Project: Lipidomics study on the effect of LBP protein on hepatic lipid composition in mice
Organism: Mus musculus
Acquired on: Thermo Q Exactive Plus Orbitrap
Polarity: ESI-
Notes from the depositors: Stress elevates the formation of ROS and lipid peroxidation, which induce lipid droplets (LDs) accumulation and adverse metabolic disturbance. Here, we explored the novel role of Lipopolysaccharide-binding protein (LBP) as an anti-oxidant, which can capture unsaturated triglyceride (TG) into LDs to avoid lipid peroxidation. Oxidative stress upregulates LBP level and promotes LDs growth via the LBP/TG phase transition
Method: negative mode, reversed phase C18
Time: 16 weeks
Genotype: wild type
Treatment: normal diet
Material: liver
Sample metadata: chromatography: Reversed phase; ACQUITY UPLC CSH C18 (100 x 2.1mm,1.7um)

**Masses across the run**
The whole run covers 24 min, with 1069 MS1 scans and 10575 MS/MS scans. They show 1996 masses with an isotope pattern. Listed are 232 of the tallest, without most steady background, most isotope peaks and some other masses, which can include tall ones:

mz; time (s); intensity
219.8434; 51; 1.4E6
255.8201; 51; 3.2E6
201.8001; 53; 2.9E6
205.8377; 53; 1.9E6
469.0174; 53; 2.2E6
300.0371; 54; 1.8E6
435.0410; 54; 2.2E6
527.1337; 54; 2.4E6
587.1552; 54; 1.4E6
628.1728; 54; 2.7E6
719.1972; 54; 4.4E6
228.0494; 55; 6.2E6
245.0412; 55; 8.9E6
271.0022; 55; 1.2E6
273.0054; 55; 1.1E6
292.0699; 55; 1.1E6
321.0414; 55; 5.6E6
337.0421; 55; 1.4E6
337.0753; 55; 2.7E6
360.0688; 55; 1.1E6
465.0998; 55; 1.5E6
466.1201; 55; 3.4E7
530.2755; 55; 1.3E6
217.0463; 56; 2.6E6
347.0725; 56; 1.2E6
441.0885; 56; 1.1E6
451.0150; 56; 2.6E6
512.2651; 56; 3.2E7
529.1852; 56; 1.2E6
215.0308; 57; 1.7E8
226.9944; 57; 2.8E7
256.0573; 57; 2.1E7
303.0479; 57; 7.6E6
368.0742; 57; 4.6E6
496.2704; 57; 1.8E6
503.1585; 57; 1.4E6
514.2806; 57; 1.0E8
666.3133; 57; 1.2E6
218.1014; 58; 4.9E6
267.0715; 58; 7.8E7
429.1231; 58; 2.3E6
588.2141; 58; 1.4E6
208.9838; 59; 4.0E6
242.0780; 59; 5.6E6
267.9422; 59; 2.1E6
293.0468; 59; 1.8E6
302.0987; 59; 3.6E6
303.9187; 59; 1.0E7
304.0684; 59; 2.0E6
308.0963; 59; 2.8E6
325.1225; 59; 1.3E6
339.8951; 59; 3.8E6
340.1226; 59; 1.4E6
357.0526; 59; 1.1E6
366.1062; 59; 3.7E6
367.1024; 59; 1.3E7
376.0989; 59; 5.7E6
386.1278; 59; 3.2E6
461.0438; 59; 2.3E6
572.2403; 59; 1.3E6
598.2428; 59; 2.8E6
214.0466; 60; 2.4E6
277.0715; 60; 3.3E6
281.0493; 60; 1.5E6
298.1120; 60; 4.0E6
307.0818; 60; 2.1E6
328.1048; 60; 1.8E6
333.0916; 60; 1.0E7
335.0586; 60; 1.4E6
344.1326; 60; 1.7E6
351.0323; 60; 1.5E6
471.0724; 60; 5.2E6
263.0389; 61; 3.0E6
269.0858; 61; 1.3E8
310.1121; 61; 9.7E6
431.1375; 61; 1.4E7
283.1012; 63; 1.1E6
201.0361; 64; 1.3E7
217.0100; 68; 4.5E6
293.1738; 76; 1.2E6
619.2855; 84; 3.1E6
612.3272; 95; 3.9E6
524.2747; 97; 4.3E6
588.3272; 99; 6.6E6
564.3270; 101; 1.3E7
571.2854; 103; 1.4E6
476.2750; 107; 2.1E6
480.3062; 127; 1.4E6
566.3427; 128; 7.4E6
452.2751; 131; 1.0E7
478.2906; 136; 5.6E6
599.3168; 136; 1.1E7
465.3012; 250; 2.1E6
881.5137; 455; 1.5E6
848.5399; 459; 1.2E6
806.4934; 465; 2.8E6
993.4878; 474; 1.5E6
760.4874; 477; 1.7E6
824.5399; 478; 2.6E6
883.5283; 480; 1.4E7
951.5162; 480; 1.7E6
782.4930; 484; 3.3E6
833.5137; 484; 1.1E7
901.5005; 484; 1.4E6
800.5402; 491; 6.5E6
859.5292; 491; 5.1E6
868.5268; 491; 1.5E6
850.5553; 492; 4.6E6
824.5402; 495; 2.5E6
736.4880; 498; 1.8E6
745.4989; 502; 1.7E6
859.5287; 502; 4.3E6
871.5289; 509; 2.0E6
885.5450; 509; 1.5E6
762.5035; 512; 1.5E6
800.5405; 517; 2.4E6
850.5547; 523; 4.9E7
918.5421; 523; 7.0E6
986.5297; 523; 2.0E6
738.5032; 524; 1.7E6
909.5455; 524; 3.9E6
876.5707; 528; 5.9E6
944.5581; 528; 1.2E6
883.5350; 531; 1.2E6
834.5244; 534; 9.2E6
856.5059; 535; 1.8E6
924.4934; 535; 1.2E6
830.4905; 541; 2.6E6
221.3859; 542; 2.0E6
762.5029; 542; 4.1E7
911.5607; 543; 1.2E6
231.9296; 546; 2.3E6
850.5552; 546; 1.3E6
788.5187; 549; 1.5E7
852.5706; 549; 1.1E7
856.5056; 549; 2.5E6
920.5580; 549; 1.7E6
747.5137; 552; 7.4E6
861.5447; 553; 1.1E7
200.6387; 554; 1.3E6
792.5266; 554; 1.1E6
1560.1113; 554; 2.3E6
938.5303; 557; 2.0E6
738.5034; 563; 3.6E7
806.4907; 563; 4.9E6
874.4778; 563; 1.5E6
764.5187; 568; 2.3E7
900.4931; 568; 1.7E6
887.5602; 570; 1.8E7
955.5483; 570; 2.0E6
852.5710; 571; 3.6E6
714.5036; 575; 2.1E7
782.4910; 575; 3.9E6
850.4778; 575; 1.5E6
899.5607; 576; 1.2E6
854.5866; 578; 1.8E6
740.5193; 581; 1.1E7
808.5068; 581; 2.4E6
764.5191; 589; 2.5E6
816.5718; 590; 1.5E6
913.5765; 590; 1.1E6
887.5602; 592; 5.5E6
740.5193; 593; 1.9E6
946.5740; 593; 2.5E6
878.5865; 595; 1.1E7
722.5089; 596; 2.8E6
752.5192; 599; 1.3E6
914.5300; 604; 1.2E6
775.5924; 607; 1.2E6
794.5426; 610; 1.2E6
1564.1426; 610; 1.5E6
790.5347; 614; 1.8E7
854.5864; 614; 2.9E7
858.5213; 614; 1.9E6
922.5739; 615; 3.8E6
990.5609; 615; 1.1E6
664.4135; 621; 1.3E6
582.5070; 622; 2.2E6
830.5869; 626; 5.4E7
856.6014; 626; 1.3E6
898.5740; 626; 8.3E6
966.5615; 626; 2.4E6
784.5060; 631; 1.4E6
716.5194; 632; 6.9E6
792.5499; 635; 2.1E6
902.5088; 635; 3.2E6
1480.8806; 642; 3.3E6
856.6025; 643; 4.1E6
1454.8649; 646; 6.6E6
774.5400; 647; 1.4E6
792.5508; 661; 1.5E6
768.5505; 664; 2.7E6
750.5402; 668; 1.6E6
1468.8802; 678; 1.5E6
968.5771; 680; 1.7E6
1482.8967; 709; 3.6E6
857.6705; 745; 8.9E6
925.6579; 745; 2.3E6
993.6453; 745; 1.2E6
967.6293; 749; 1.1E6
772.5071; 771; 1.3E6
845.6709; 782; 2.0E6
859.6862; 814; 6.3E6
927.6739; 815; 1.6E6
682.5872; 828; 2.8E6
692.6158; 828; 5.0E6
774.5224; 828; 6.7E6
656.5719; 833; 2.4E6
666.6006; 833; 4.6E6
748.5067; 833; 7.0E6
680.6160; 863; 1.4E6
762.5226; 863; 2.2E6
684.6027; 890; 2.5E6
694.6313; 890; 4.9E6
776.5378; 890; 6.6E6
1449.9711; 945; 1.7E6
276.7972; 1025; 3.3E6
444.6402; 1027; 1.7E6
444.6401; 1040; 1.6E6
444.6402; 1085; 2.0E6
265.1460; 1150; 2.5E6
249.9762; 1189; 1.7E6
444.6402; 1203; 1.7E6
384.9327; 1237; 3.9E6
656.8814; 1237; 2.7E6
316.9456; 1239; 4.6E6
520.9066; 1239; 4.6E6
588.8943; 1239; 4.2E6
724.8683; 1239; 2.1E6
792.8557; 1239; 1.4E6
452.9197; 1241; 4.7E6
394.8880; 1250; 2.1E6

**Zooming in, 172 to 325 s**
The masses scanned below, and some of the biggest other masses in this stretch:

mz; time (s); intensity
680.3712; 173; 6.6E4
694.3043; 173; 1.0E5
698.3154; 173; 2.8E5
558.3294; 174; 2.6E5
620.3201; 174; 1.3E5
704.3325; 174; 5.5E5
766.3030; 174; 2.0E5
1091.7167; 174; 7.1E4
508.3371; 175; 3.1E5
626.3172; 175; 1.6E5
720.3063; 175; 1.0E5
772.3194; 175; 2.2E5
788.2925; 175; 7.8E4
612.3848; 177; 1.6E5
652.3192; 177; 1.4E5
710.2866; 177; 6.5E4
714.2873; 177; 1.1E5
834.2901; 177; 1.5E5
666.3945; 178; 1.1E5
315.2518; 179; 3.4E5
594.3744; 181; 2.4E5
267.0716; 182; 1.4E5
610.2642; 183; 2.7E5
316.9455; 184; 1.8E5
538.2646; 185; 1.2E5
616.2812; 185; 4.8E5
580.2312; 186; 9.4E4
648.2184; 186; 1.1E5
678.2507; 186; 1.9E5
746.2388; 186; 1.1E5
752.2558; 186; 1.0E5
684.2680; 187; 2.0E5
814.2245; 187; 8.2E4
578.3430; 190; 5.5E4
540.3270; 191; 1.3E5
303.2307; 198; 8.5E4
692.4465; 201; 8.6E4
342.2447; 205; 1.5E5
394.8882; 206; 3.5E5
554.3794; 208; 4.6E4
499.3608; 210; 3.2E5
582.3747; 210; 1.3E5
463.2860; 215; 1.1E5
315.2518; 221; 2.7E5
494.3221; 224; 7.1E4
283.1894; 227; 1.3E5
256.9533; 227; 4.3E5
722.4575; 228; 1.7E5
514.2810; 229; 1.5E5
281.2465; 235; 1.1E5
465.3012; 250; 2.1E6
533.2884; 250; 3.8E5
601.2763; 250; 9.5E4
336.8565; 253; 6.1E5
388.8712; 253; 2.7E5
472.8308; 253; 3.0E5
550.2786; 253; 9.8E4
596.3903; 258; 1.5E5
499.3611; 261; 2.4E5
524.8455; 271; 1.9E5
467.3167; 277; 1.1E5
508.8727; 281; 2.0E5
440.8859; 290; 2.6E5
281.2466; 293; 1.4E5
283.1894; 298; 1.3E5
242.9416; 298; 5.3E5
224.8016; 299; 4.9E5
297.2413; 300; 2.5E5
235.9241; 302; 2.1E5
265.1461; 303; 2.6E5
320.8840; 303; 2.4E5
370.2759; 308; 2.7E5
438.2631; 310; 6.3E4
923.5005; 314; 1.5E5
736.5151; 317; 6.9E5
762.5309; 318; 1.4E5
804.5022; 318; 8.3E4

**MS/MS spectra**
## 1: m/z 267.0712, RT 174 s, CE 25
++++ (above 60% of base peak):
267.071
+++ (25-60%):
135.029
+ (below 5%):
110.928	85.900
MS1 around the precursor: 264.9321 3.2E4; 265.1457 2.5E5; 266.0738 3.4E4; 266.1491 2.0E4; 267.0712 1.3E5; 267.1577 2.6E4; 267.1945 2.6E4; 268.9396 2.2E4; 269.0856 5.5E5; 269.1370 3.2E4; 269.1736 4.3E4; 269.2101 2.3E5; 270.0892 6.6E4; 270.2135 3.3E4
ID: Ion formula probably C10H11N4O5-. A better scan would help confirm this. (p = 0.80)

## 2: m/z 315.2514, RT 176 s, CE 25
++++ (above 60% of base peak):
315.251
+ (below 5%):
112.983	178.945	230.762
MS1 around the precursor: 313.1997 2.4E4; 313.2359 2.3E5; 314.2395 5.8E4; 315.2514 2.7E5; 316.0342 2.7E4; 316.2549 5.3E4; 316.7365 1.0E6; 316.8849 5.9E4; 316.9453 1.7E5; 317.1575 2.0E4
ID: Composition C18H35O4-; not identified further. A better scan would help confirm this.

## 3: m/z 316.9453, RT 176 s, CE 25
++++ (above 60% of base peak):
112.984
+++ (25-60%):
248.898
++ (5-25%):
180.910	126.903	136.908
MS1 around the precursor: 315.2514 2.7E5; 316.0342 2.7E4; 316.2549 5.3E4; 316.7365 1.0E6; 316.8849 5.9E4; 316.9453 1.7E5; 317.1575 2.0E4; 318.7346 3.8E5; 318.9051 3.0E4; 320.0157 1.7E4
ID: Reads as inorganic or metal-containing ion. (p = 0.65) The spectrum may be mixed.

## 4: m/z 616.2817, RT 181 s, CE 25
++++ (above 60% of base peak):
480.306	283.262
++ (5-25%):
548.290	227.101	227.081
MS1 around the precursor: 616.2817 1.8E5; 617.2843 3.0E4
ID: No annotation.

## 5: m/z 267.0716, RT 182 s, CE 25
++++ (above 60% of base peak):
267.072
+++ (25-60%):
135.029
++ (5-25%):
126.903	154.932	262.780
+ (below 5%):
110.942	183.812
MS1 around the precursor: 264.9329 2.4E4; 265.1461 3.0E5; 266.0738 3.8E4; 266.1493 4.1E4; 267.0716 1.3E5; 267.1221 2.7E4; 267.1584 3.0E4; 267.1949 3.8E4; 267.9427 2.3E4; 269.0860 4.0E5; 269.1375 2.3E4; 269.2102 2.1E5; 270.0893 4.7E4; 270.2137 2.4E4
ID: [M-H]- of C10H12N4O5; best candidate, uncertain: Inosine, O=c1nc[nH]c2c1ncn2C1OC(CO)C(O)C1O. (p = 0.54).
Chance of each structure for C10H12N4O5 [M-H]-: Inosine, O=c1nc[nH]c2c1ncn2C1OC(CO)C(O)C1O 54% | not listed 46%

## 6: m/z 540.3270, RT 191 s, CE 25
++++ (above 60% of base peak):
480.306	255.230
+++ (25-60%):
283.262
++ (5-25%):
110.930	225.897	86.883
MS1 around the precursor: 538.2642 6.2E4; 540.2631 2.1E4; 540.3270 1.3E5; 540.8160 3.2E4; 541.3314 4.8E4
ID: Level 3: LPC 16:0 | C24H50NO7P | [M+HCOO]-.
Assigned peaks: m/z 255.230 C16H31O2- | m/z 480.306 C23H47NO7P- (loss of C2H4O2)

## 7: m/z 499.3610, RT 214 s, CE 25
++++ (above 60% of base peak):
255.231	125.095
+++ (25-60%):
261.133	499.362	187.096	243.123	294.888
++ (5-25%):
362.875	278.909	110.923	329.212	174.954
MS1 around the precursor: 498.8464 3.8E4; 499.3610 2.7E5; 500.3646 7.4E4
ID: Composition C28H51O7-; not identified further. (p = 1.00). Likely class: Glycerolipids.
Assigned peaks: m/z 125.095 C8H13O- | m/z 187.096 C9H15O4- | m/z 243.123 C12H19O5- | m/z 255.231 C16H31O2- | m/z 261.133 C12H21O6- | m/z 499.362 C28H51O7- precursor

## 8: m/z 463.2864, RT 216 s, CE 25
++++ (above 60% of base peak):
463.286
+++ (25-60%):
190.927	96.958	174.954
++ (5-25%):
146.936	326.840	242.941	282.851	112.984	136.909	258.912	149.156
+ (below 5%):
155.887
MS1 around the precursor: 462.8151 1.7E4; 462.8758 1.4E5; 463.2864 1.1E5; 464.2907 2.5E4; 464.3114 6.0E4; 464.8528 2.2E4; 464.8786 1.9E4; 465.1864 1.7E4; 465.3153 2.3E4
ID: Ion formula probably C27H43O4S-. Much of the strong signal is not assigned to this ion. The spectrum may be mixed.

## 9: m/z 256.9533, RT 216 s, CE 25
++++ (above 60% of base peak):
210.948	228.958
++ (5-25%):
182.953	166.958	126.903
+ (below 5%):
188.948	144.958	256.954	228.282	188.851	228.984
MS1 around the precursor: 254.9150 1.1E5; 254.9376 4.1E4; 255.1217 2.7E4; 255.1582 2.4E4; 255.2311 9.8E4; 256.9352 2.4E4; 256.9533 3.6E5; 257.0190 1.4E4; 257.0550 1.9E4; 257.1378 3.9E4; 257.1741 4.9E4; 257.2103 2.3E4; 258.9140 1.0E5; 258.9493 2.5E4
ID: Reads as inorganic or metal-containing ion. (p = 0.80)

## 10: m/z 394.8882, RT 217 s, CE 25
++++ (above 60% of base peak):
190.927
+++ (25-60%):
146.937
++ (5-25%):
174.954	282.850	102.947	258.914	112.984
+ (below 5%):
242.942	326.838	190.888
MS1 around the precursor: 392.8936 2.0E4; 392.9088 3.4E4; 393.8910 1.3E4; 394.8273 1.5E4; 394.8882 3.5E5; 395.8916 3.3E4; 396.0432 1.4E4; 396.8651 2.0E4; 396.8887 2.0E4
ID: Reads as inorganic or metal-containing ion. (p = 0.80)

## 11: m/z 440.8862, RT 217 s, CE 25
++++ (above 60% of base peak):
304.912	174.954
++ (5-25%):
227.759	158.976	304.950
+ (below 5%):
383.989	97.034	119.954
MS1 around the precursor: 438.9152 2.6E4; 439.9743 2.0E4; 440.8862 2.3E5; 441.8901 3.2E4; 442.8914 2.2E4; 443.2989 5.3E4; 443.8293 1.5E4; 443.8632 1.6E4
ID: Reads as inorganic or metal-containing ion. A better scan would help confirm this. (p = 0.78)

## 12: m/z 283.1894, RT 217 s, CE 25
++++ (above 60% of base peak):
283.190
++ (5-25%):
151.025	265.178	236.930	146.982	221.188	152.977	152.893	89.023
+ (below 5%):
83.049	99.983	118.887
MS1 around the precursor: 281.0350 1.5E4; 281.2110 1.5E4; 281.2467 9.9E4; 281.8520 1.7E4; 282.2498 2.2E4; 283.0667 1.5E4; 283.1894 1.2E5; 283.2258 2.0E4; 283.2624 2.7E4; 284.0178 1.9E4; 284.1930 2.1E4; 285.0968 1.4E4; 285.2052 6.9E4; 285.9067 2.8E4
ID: Ion formula probably C16H27O4-. A better scan would help confirm this.

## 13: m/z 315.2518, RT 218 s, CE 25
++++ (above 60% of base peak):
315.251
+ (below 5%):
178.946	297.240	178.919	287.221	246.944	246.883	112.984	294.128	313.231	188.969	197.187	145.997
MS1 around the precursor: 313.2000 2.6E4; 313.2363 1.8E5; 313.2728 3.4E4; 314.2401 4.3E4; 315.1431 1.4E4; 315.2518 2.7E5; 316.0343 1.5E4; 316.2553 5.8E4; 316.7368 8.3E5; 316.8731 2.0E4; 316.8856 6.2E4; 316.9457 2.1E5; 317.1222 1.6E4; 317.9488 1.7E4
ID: Ion formula probably C18H35O4-. A better scan would help confirm this.

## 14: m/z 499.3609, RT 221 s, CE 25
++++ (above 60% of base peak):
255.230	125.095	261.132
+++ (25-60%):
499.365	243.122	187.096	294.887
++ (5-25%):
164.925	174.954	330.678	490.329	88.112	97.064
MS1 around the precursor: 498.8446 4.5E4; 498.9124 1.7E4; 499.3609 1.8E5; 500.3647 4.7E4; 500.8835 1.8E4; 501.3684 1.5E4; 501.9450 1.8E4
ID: Composition C28H51O7-; not identified further. (p = 1.00). Likely class: Glycerolipids.
Assigned peaks: m/z 125.095 C8H13O- | m/z 187.096 C9H15O4- | m/z 243.122 C12H19O5- | m/z 255.230 C16H31O2- | m/z 261.132 C12H21O6- | m/z 499.365 C28H51O7- precursor

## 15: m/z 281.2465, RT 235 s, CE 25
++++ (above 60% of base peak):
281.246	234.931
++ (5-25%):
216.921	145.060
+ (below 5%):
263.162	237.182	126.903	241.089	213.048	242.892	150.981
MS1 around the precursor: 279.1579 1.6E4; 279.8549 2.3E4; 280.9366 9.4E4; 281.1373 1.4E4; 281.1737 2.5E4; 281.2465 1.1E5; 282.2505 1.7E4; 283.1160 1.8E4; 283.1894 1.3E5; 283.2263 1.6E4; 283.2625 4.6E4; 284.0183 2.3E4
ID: Reads as inorganic or metal-containing ion. (p = 0.80) The spectrum may be mixed.

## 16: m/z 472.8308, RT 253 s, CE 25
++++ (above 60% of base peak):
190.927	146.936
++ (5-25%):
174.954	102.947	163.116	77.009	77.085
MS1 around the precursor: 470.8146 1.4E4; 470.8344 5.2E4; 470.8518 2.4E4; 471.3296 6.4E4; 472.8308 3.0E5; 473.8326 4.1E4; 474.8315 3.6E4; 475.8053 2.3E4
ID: Reads as inorganic or metal-containing ion. (p = 0.80)

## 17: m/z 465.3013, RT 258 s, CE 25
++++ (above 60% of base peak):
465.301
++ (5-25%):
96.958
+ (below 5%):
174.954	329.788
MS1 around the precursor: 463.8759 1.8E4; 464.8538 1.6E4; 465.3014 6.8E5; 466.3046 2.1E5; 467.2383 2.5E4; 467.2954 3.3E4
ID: Likely formula C27H46O4S ([M-H]-, ion C27H45O4S-). (p = 0.94). Likely class: Steroids and steroid derivatives.
Chance of each structure for C27H46O4S [M-H]-: cholesterol sulfate, CC(C)CCCC(C)C1CCC2C3CC=C4CC(OS(=O)(=O)O)CCC4(C)C3CCC12C 32% | CC(C)CCCC(C)C1CCC2C3CC=C4C(OS(=O)(=O)O)CCCC4(C)C3CCC12C 15% | CC(CCC(C)(C)C)C1CCC2C3CC=C4CC(OS(=O)(=O)O)CCC4(C)C3CCC12C 9% | CC(C)CCCC(C)C1CC2C3CC=C4CC(OS(=O)(=O)O)CCC4(C)C3CCC2(C)C1 6% | CC(C)CCCC(C)C1CCC2C3CC=C4CCCC(OS(=O)(=O)O)C4(C)C3CCC12C 5% | not listed 33%
Assigned peaks: m/z 96.958 HO4S- | m/z 465.301 C27H45O4S- precursor

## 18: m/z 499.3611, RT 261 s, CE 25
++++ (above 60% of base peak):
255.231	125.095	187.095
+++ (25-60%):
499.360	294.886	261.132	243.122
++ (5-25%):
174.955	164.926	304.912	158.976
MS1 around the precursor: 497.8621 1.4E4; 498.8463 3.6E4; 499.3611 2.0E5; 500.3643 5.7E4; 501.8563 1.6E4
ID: Composition C28H51O7-; not identified further. (p = 1.00). Likely class: Glycerolipids.
Assigned peaks: m/z 125.095 C8H13O- | m/z 187.095 C9H15O4- | m/z 243.122 C12H19O5- | m/z 255.231 C16H31O2- | m/z 261.132 C12H21O6- | m/z 499.360 C28H51O7- precursor

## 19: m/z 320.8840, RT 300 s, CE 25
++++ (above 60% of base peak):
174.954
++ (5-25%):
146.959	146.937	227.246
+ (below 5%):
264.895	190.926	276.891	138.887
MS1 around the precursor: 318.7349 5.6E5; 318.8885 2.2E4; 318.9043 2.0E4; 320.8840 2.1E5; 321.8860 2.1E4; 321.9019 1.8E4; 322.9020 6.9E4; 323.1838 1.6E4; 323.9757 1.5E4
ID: Reads as inorganic or metal-containing ion. (p = 0.80)

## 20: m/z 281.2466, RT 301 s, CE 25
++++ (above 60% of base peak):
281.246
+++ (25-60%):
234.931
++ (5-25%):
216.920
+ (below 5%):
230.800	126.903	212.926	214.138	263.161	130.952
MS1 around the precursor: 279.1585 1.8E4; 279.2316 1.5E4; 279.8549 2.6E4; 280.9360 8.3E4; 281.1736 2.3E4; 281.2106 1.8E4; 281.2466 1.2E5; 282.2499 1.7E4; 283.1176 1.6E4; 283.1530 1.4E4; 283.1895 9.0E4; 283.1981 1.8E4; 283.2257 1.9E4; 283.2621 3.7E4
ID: Reads as inorganic or metal-containing ion. (p = 0.80) The spectrum may be mixed.

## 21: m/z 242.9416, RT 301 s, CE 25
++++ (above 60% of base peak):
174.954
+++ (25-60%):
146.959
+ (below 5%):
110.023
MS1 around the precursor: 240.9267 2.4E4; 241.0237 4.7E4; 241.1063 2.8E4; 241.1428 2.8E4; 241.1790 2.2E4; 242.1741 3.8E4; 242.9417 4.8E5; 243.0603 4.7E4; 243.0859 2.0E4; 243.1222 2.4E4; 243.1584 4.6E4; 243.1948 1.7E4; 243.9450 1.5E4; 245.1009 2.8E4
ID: Reads as inorganic or metal-containing ion. A better scan would help confirm this. (p = 0.78)

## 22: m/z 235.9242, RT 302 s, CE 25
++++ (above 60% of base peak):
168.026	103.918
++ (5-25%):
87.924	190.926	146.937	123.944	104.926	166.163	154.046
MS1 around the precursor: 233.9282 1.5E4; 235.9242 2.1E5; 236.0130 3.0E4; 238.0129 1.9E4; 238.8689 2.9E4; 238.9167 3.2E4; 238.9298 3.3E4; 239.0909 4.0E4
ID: Reads as inorganic or metal-containing ion. (p = 0.80)

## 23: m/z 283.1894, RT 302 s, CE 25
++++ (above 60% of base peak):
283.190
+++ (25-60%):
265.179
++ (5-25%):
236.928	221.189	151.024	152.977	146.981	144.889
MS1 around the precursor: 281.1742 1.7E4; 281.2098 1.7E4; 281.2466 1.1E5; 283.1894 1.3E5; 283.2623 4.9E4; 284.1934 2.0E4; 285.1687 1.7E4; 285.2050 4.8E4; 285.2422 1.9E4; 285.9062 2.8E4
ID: Ion formula probably C16H27O4-.

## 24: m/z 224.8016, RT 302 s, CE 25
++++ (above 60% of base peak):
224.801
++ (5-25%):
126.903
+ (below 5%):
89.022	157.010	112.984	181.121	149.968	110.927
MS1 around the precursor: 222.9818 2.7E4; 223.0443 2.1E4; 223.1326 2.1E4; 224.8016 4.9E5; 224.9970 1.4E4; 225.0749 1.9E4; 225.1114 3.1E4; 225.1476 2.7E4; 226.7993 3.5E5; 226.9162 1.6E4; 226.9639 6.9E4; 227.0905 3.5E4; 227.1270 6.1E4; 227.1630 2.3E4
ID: Reads as inorganic or metal-containing ion. A better scan would help confirm this. (p = 0.78)

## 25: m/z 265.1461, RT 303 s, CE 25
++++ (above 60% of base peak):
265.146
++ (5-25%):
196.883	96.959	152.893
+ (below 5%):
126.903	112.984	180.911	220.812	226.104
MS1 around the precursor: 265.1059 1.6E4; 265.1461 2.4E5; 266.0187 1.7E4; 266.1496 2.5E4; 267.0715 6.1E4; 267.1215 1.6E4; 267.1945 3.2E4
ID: Reads as inorganic or metal-containing ion. (p = 0.80)

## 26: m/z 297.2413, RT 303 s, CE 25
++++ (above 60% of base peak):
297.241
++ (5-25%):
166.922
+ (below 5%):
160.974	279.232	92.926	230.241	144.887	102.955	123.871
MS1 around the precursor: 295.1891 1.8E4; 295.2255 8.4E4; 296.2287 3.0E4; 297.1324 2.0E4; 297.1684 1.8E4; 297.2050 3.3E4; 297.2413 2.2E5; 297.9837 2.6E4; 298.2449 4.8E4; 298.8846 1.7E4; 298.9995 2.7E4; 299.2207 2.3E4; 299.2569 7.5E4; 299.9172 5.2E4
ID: Ion formula probably C18H33O3-.

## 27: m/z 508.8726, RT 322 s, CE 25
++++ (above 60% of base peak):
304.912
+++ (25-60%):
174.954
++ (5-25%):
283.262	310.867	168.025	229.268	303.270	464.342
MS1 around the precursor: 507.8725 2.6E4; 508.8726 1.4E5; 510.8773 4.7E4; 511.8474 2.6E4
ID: Reads as inorganic or metal-containing ion. (p = 0.80)

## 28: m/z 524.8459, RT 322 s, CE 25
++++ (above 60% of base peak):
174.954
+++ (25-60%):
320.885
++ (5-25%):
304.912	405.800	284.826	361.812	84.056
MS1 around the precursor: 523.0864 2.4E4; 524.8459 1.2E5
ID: Reads as inorganic or metal-containing ion. (p = 0.80)

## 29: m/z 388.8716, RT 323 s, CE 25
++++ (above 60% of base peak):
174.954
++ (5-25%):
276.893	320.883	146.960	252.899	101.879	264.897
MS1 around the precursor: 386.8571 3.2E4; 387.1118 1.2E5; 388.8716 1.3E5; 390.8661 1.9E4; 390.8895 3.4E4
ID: Reads as inorganic or metal-containing ion. (p = 0.80)

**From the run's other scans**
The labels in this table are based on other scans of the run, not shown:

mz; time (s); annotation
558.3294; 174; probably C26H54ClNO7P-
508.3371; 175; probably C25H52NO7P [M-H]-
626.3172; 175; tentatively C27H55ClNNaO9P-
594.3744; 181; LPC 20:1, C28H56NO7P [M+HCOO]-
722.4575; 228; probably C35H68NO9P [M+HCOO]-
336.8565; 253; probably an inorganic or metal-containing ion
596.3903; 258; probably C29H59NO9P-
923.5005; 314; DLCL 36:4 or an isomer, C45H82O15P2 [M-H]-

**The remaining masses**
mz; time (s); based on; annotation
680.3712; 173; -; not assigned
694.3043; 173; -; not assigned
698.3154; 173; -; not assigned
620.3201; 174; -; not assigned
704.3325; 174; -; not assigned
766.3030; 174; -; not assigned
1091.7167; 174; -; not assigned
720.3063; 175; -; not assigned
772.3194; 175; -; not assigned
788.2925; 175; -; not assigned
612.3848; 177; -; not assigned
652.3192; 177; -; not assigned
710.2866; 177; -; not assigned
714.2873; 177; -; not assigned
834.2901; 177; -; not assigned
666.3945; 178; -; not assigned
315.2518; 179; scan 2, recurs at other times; probably C18H35O4- (perhaps background, or a peak's tail)
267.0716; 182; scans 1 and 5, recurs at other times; tentatively Inosine, C10H12N4O5 [M-H]- (perhaps background, or a peak's tail)
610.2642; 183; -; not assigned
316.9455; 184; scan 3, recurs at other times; probably an inorganic or metal-containing ion (perhaps background, or a peak's tail)
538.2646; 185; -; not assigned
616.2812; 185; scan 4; not assigned
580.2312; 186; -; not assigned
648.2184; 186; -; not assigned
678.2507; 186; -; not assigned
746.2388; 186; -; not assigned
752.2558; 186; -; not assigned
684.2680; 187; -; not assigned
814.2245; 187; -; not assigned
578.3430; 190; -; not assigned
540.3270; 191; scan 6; LPC 16:0, C24H50NO7P [M+HCOO]-
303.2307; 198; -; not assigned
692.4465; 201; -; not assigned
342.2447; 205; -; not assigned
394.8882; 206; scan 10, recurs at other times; probably an inorganic or metal-containing ion (perhaps background, or a peak's tail)
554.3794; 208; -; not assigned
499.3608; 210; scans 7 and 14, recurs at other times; C28H51O7- (perhaps background, or a peak's tail)
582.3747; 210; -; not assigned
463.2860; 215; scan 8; tentatively C27H43O4S- (the spectrum may be mixed)
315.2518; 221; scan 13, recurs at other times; tentatively C18H35O4- (perhaps background, or a peak's tail)
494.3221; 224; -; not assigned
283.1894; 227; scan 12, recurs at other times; tentatively C16H27O4- (perhaps background, or a peak's tail)
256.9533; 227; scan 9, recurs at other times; probably an inorganic or metal-containing ion (perhaps background, or a peak's tail)
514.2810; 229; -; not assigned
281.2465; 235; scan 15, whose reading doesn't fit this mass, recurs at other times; not assigned (perhaps background, or a peak's tail)
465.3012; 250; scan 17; probably C27H46O4S [M-H]-
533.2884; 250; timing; probably [M-H+HCOONa]- of the molecule that gives 465.3012 (C27H46O4S)
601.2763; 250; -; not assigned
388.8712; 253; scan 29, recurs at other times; probably an inorganic or metal-containing ion (perhaps background, or a peak's tail)
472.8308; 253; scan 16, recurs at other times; probably an inorganic or metal-containing ion (perhaps background, or a peak's tail)
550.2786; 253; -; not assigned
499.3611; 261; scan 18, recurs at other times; C28H51O7- (perhaps background, or a peak's tail)
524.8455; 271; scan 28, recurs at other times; probably an inorganic or metal-containing ion (perhaps background, or a peak's tail)
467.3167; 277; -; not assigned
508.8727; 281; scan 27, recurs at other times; probably an inorganic or metal-containing ion (perhaps background, or a peak's tail)
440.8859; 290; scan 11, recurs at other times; probably an inorganic or metal-containing ion (perhaps background, or a peak's tail)
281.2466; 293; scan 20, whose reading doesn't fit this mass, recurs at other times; not assigned (perhaps background, or a peak's tail)
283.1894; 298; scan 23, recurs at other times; tentatively C16H27O4- (perhaps background, or a peak's tail)
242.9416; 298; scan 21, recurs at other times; probably an inorganic or metal-containing ion (perhaps background, or a peak's tail)
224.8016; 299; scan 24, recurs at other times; probably an inorganic or metal-containing ion (perhaps background, or a peak's tail)
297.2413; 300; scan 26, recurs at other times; tentatively C18H33O3- (perhaps background, or a peak's tail)
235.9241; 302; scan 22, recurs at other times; probably an inorganic or metal-containing ion (perhaps background, or a peak's tail)
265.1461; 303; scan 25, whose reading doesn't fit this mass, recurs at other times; not assigned (perhaps background, or a peak's tail)
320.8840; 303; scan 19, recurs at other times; probably an inorganic or metal-containing ion (perhaps background, or a peak's tail)
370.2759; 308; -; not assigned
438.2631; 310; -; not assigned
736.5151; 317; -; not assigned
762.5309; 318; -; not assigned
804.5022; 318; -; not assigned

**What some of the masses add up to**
- At 250 s, 2 masses probably come from one molecule, C27H46O4S: 465.3012 [M-H]- and 533.2884 [M-H+HCOONa]-.